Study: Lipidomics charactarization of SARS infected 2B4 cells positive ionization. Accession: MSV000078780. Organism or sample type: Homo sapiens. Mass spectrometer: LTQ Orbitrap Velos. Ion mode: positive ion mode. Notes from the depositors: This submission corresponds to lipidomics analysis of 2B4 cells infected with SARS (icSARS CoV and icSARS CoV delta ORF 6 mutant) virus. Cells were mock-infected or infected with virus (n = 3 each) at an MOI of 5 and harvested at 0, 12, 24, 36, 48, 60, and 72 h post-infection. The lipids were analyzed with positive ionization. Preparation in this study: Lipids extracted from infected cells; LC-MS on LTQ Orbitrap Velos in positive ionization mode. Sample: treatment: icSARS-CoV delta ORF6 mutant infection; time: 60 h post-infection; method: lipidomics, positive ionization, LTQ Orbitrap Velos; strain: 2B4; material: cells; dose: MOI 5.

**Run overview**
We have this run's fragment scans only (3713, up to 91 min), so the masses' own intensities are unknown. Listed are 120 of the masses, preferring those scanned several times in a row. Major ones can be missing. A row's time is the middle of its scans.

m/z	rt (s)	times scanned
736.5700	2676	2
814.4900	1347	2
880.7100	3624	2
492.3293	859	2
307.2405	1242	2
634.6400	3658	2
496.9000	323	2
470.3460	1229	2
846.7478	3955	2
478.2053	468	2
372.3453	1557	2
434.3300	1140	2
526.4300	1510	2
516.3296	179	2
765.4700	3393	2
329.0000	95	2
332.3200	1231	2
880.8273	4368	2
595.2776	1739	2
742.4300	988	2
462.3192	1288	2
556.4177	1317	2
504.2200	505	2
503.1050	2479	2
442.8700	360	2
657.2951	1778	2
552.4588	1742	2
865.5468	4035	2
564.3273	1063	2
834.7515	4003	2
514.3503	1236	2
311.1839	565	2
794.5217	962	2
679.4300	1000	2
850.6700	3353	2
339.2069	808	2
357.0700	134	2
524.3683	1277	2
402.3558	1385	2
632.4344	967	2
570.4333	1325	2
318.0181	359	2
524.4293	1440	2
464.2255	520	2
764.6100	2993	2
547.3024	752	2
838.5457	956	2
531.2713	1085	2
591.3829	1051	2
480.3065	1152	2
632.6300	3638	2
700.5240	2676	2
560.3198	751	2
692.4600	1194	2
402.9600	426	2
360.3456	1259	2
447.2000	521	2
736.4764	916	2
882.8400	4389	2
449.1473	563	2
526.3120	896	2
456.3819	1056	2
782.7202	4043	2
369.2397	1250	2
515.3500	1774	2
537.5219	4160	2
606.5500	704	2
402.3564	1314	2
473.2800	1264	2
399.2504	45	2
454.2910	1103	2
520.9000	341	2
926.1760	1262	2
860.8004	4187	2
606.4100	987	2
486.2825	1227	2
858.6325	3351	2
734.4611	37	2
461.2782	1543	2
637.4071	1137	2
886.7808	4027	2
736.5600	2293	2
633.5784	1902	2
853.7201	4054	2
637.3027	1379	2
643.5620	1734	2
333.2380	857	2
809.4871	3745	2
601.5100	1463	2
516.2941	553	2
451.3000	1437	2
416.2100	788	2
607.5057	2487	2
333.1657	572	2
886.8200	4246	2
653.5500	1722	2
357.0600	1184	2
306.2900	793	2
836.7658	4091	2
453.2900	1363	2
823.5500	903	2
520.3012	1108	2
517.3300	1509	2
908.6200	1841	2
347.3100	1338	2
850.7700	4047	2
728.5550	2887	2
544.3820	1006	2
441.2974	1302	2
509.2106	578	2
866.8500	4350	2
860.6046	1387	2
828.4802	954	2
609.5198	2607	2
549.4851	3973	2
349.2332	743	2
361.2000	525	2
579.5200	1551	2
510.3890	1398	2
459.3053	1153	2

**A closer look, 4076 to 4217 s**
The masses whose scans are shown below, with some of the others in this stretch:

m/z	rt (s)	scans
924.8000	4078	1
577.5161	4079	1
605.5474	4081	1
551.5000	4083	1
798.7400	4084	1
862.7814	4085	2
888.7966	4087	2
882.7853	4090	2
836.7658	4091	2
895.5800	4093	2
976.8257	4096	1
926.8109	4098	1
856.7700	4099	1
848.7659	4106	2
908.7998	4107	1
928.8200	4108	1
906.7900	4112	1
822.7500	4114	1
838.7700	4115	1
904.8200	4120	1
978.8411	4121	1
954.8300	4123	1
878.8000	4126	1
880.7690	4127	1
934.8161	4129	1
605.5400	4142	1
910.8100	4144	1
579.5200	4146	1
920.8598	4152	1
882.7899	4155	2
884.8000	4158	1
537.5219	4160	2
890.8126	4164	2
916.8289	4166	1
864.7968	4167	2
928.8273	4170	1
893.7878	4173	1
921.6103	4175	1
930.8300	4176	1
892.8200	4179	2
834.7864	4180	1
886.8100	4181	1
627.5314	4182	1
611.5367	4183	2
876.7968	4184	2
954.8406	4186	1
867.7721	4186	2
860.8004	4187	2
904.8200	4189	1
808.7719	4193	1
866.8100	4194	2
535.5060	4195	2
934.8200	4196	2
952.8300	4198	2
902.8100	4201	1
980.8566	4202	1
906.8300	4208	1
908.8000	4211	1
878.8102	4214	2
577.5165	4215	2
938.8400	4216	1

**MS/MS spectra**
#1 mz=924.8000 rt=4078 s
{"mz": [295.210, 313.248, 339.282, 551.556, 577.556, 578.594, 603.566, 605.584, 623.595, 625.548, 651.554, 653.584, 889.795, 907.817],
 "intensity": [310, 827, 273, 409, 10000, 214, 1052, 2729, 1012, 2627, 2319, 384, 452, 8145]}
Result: Ion formula C59H106NO6+; adduct and structure open. Estimated probability 0.92. Class: Glycerolipids.
Fragment ions: m/z 577.556 C41H71N+• | m/z 603.566 C40H75O3+ | m/z 605.584 C40H77O3+ | m/z 623.595 C40H79O4+ | m/z 651.554 C40H75O6+

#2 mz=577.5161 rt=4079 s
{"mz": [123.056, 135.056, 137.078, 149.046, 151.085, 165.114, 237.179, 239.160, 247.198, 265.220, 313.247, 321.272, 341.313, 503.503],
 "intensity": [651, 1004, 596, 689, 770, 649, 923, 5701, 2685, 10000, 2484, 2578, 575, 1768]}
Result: Ion formula probably C37H69O4+. This scan alone may not settle the call. Much of the strong signal is not assigned to this ion.

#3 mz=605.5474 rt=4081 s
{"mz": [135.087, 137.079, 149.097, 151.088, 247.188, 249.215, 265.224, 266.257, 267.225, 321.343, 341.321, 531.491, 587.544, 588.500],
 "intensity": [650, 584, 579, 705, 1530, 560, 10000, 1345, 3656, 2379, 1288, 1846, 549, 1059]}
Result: Ion formula C39H73O4+; adduct and structure open. This scan alone may not settle the call.

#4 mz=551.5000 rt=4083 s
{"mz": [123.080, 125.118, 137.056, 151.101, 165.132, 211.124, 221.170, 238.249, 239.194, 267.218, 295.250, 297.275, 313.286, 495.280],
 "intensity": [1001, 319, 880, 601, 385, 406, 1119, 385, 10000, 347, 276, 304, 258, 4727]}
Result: Ion formula C35H67O4+; adduct and structure open. This scan alone may not settle the call.

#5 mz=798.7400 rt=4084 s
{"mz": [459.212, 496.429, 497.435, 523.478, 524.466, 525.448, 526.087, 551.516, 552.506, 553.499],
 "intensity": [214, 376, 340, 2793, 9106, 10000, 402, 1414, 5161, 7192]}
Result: Ion formula probably C49H98NO6+. What was isolated is the M+2 isotope of that ion. Estimated probability 0.54.

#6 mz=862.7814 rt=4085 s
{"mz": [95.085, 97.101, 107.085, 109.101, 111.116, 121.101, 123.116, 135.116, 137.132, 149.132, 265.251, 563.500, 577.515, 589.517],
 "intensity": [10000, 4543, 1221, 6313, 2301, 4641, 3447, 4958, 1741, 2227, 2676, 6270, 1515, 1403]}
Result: Level 3: TG 51:2 | C54H100O6 | [M+NH4]+.
Fragment ions: m/z 95.085 C7H11+ | m/z 97.101 C7H13+ | m/z 107.085 C8H11+ | m/z 109.101 C8H13+ | m/z 111.116 C8H15+ | m/z 121.101 C9H13+ | m/z 123.116 C9H15+ | m/z 135.116 C10H15+ | m/z 137.132 C10H17+ | m/z 149.132 C11H17+ | m/z 265.251 C18H33O+ | m/z 563.500 C36H67O4+ | m/z 577.515 C37H69O4+ | m/z 589.517 C38H69O4+

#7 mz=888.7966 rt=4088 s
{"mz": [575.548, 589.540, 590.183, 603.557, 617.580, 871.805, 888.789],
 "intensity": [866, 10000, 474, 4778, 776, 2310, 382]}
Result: Ion formula probably C56H106NO6+. Estimated probability 0.75.
Fragment ions: m/z 603.557 C39H73NO3+• | m/z 888.789 C56H106NO6+ (precursor)

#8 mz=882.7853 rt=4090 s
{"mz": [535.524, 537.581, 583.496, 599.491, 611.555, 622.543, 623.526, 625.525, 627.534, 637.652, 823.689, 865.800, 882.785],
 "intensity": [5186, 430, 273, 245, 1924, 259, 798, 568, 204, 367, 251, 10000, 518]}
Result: Ion formula probably C57H104NO5+. This scan alone may not settle the call. Much of the strong signal is not assigned to this ion.

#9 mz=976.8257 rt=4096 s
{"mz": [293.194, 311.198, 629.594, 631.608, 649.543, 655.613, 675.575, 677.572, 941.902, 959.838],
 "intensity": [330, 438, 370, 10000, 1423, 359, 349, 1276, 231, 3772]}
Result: Ion formula probably C63H110NO6+. This scan alone may not settle the call.

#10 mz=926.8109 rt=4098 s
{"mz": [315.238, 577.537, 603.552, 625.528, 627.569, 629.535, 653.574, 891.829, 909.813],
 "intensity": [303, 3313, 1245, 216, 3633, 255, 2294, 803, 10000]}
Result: Ion formula probably C59H108NO6+. This scan alone may not settle the call. Estimated probability 0.84.
Fragment ions: m/z 603.552 C36H75O6+ | m/z 627.569 C42H75O3+ | m/z 653.574 C43H75NO3+• | m/z 909.813 C59H107NO5+•

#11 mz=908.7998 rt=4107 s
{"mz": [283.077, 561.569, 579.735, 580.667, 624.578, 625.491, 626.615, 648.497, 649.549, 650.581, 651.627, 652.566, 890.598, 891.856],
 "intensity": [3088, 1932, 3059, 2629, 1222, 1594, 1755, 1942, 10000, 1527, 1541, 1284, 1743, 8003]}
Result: Ion formula probably C59H106NO5+. This scan alone may not settle the call.

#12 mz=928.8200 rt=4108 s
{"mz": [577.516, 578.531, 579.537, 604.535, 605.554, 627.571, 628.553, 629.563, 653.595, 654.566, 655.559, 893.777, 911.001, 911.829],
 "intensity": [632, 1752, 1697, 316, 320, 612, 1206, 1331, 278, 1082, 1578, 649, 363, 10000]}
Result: Ion formula probably C59H108NO6+. What was isolated is the M+2 isotope of that ion.

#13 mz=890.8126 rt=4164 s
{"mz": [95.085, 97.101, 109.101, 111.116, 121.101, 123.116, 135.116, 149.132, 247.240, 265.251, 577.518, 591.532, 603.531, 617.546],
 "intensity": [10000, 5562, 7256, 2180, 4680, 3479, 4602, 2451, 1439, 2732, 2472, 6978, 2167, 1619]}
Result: [M+NH4]+ of TG 53:2, C56H104O6 (rule-based lipid annotation).
Fragment ions: m/z 95.085 C7H11+ | m/z 97.101 C7H13+ | m/z 109.101 C8H13+ | m/z 111.116 C8H15+ | m/z 121.101 C9H13+ | m/z 123.116 C9H15+ | m/z 135.116 C10H15+ | m/z 149.132 C11H17+ | m/z 247.240 C18H31+ | m/z 265.251 C18H33O+ | m/z 577.518 C37H69O4+ | m/z 591.532 C38H71O4+ | m/z 603.531 C39H71O4+ | m/z 617.546 C40H73O4+

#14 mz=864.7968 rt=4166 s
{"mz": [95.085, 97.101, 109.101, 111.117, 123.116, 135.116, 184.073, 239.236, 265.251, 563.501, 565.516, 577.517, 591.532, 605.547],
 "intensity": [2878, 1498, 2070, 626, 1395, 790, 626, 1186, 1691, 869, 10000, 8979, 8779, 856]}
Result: [M+NH4]+ of TG 51:1, C54H102O6 (rule-based lipid annotation). Only the total of carbons and double bonds is known.
Fragment ions: m/z 95.085 C7H11+ | m/z 97.101 C7H13+ | m/z 109.101 C8H13+ | m/z 111.117 C8H15+ | m/z 123.116 C9H15+ | m/z 135.116 C10H15+ | m/z 239.236 C16H31O+ | m/z 265.251 C18H33O+ | m/z 563.501 C36H67O4+ | m/z 565.516 C36H69O4+ | m/z 577.517 C37H69O4+ | m/z 591.532 C38H71O4+ | m/z 605.547 C39H73O4+

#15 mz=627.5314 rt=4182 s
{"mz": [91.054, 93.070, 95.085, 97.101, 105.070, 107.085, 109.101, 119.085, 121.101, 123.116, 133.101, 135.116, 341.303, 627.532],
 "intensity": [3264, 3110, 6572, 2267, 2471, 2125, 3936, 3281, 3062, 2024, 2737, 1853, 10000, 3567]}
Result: Ion C41H71O4+, likely [M+H-H2O]+ of C41H72O5; structure open. Estimated probability 0.95. Class: Glycerolipids.
Fragment ions: m/z 91.054 C7H7+ | m/z 93.070 C7H9+ | m/z 95.085 C7H11+ | m/z 97.101 C7H13+ | m/z 105.070 C8H9+ | m/z 107.085 C8H11+ | m/z 109.101 C8H13+ | m/z 119.085 C9H11+ | m/z 121.101 C9H13+ | m/z 123.116 C9H15+ | m/z 133.101 C10H13+ | m/z 135.116 C10H15+ | m/z 341.303 C21H41O3+ | m/z 627.532 C41H71O4+ (precursor)

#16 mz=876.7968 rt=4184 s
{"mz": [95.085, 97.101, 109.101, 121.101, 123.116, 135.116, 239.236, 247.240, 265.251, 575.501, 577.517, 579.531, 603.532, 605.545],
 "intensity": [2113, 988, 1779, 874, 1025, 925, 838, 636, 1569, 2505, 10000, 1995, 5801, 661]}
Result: triacylglycerol; TG 52:2; C55H102O6; [M+NH4]+.
Fragment ions: m/z 95.085 C7H11+ | m/z 97.101 C7H13+ | m/z 109.101 C8H13+ | m/z 121.101 C9H13+ | m/z 123.116 C9H15+ | m/z 135.116 C10H15+ | m/z 239.236 C16H31O+ | m/z 247.240 C18H31+ | m/z 265.251 C18H33O+ | m/z 575.501 C37H67O4+ | m/z 577.517 C37H69O4+ | m/z 579.531 C37H71O4+ | m/z 603.532 C39H71O4+

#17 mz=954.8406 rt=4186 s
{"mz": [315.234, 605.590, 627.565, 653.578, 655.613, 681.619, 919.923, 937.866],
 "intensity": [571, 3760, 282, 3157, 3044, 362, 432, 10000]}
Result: Ion formula probably C61H112NO6+. This scan alone may not settle the call. Much of the strong signal is not assigned to this ion.

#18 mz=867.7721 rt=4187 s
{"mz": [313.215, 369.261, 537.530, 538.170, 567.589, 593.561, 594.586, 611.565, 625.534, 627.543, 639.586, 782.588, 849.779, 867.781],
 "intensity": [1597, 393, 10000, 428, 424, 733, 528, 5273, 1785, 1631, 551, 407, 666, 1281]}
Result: Ion formula probably C57H103O5+. This scan alone may not settle the call. Much of the strong signal is not assigned to this ion.

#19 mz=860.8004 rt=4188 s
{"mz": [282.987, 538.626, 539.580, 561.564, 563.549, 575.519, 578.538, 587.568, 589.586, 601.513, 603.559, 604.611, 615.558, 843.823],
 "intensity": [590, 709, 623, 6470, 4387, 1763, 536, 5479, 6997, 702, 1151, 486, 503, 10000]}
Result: Ion formula probably C55H106NO5+. This scan alone may not settle the call.

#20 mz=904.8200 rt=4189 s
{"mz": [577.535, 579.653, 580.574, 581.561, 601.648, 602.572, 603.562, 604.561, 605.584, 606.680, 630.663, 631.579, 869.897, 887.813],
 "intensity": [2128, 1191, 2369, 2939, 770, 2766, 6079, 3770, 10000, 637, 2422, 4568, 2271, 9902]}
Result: Ion formula probably C57H108NO6+. What was isolated is the M+2 isotope of that ion.

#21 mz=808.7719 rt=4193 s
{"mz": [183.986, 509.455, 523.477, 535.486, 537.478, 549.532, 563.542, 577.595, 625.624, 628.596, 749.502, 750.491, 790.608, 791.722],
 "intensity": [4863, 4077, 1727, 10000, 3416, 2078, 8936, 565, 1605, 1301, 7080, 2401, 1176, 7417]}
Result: Ion C51H102NO5+, likely [M+NH4]+ of C51H98O5; structure open. Much of the strong signal is not assigned to this ion.

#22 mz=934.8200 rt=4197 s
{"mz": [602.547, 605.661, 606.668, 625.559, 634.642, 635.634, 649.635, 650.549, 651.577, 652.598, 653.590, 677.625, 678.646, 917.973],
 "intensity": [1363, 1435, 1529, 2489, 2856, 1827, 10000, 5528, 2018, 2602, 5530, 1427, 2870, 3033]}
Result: Ion formula probably C61H108NO5+. This ion alone may not settle the call. Estimated probability 0.75.
Fragment ions: m/z 602.547 C39H72NO3+ | m/z 635.634 C45H81N+• | m/z 650.549 C43H72NO3+ | m/z 652.598 C44H78NO2+

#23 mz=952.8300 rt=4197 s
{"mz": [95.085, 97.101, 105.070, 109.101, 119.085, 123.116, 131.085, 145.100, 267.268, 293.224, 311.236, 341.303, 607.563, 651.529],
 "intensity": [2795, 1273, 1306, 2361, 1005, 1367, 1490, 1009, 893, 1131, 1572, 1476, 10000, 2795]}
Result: Level 3: TG 58:6 | C61H106O6 | [M+NH4]+. Only the total of carbons and double bonds is known.
Fragment ions: m/z 95.085 C7H11+ | m/z 97.101 C7H13+ | m/z 105.070 C8H9+ | m/z 109.101 C8H13+ | m/z 119.085 C9H11+ | m/z 123.116 C9H15+ | m/z 131.085 C10H11+ | m/z 145.100 C11H13+ | m/z 267.268 C18H35O+ | m/z 293.224 C22H29+ | m/z 311.236 C22H31O+ | m/z 341.303 C21H41O3+ | m/z 607.563 C39H75O4+ | m/z 651.529 C43H71O4+

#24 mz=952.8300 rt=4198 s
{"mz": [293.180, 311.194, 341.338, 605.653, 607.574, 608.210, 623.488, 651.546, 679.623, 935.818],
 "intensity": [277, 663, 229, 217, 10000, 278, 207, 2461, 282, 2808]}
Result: Ion formula probably C61H110NO6+. This scan alone may not settle the call.

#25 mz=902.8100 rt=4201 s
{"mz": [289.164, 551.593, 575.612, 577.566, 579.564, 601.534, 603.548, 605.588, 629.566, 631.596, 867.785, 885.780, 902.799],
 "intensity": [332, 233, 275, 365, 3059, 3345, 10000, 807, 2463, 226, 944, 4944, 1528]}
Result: Ion formula C57H108NO6+; adduct and structure open. This scan alone may not settle the call.

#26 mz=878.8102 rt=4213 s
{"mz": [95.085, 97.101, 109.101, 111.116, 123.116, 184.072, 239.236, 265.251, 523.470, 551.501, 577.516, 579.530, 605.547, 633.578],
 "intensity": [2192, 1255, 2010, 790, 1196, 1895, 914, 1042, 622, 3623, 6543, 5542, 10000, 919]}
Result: triacylglycerol; TG 52:1; C55H104O6; [M+NH4]+.
Fragment ions: m/z 95.085 C7H11+ | m/z 97.101 C7H13+ | m/z 109.101 C8H13+ | m/z 111.116 C8H15+ | m/z 123.116 C9H15+ | m/z 239.236 C16H31O+ | m/z 265.251 C18H33O+ | m/z 523.470 C33H63O4+ | m/z 551.501 C35H67O4+ | m/z 577.516 C37H69O4+ | m/z 579.530 C37H71O4+ | m/z 605.547 C39H73O4+ | m/z 633.578 C41H77O4+

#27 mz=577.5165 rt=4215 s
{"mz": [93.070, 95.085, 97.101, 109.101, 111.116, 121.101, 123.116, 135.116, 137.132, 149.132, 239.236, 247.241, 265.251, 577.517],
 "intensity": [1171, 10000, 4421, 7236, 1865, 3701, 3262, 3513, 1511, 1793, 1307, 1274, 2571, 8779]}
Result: Ion formula C37H69O4+; adduct and structure open. Estimated probability 1.00.
Fragment ions: m/z 93.070 C7H9+ | m/z 95.085 C7H11+ | m/z 97.101 C7H13+ | m/z 109.101 C8H13+ | m/z 111.116 C8H15+ | m/z 121.101 C9H13+ | m/z 123.116 C9H15+ | m/z 135.116 C10H15+ | m/z 137.132 C10H17+ | m/z 149.132 C11H17+ | m/z 239.236 C16H31O+ | m/z 247.241 C18H31+ | m/z 265.251 C18H33O+ | m/z 577.517 C37H69O4+ (precursor)

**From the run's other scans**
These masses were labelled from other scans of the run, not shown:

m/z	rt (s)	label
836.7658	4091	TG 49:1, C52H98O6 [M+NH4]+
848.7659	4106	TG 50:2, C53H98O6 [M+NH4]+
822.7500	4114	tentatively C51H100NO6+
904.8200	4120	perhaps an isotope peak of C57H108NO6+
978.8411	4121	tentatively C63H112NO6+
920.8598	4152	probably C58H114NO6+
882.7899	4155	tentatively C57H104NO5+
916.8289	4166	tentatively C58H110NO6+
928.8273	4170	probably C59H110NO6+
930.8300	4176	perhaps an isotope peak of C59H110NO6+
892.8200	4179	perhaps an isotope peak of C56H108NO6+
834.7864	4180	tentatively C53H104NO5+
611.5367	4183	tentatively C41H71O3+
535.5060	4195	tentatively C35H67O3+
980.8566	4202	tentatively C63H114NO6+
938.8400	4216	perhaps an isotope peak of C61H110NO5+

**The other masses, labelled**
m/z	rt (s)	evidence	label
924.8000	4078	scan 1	C59H106NO6+
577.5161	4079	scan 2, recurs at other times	tentatively C37H69O4+ (the spectrum may be mixed) (perhaps background, or a peak's tail)
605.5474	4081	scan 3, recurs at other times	probably C39H73O4+ (perhaps background, or a peak's tail)
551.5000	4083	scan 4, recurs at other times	probably C35H67O4+ (perhaps background, or a peak's tail)
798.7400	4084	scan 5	perhaps an isotope peak of C49H98NO6+
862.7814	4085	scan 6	TG 51:2, C54H100O6 [M+NH4]+
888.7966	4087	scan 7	tentatively C56H106NO6+
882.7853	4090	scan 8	tentatively C57H104NO5+ (the spectrum may be mixed)
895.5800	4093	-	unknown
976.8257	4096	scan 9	tentatively C63H110NO6+
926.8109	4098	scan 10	tentatively C59H108NO6+
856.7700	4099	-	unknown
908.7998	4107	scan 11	tentatively C59H106NO5+
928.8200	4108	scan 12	perhaps an isotope peak of C59H108NO6+
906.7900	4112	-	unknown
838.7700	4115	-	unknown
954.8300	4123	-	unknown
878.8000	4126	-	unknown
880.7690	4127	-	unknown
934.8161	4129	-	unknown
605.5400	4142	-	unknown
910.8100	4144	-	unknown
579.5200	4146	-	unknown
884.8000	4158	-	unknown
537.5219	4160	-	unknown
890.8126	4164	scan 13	TG 53:2, C56H104O6 [M+NH4]+
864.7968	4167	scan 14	TG 51:1, C54H102O6 [M+NH4]+
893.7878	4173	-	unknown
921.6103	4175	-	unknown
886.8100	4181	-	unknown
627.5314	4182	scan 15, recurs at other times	probably C41H72O5 [M+H-H2O]+ (perhaps background, or a peak's tail)
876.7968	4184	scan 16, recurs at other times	TG 52:2, C55H102O6 [M+NH4]+ (perhaps background, or a peak's tail)
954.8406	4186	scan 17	tentatively C61H112NO6+ (the spectrum may be mixed)
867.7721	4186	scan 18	tentatively C57H103O5+ (the spectrum may be mixed)
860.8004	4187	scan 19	tentatively C55H106NO5+
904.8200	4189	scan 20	perhaps an isotope peak of C57H108NO6+
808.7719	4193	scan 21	probably C51H98O5 [M+NH4]+ (the spectrum may be mixed)
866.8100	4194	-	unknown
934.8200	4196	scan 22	tentatively C61H108NO5+
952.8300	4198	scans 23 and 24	TG 58:6, C61H106O6 [M+NH4]+
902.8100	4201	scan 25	probably C57H108NO6+
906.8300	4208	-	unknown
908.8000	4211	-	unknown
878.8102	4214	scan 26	TG 52:1, C55H104O6 [M+NH4]+
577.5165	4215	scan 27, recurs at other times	C37H69O4+ (perhaps background, or a peak's tail)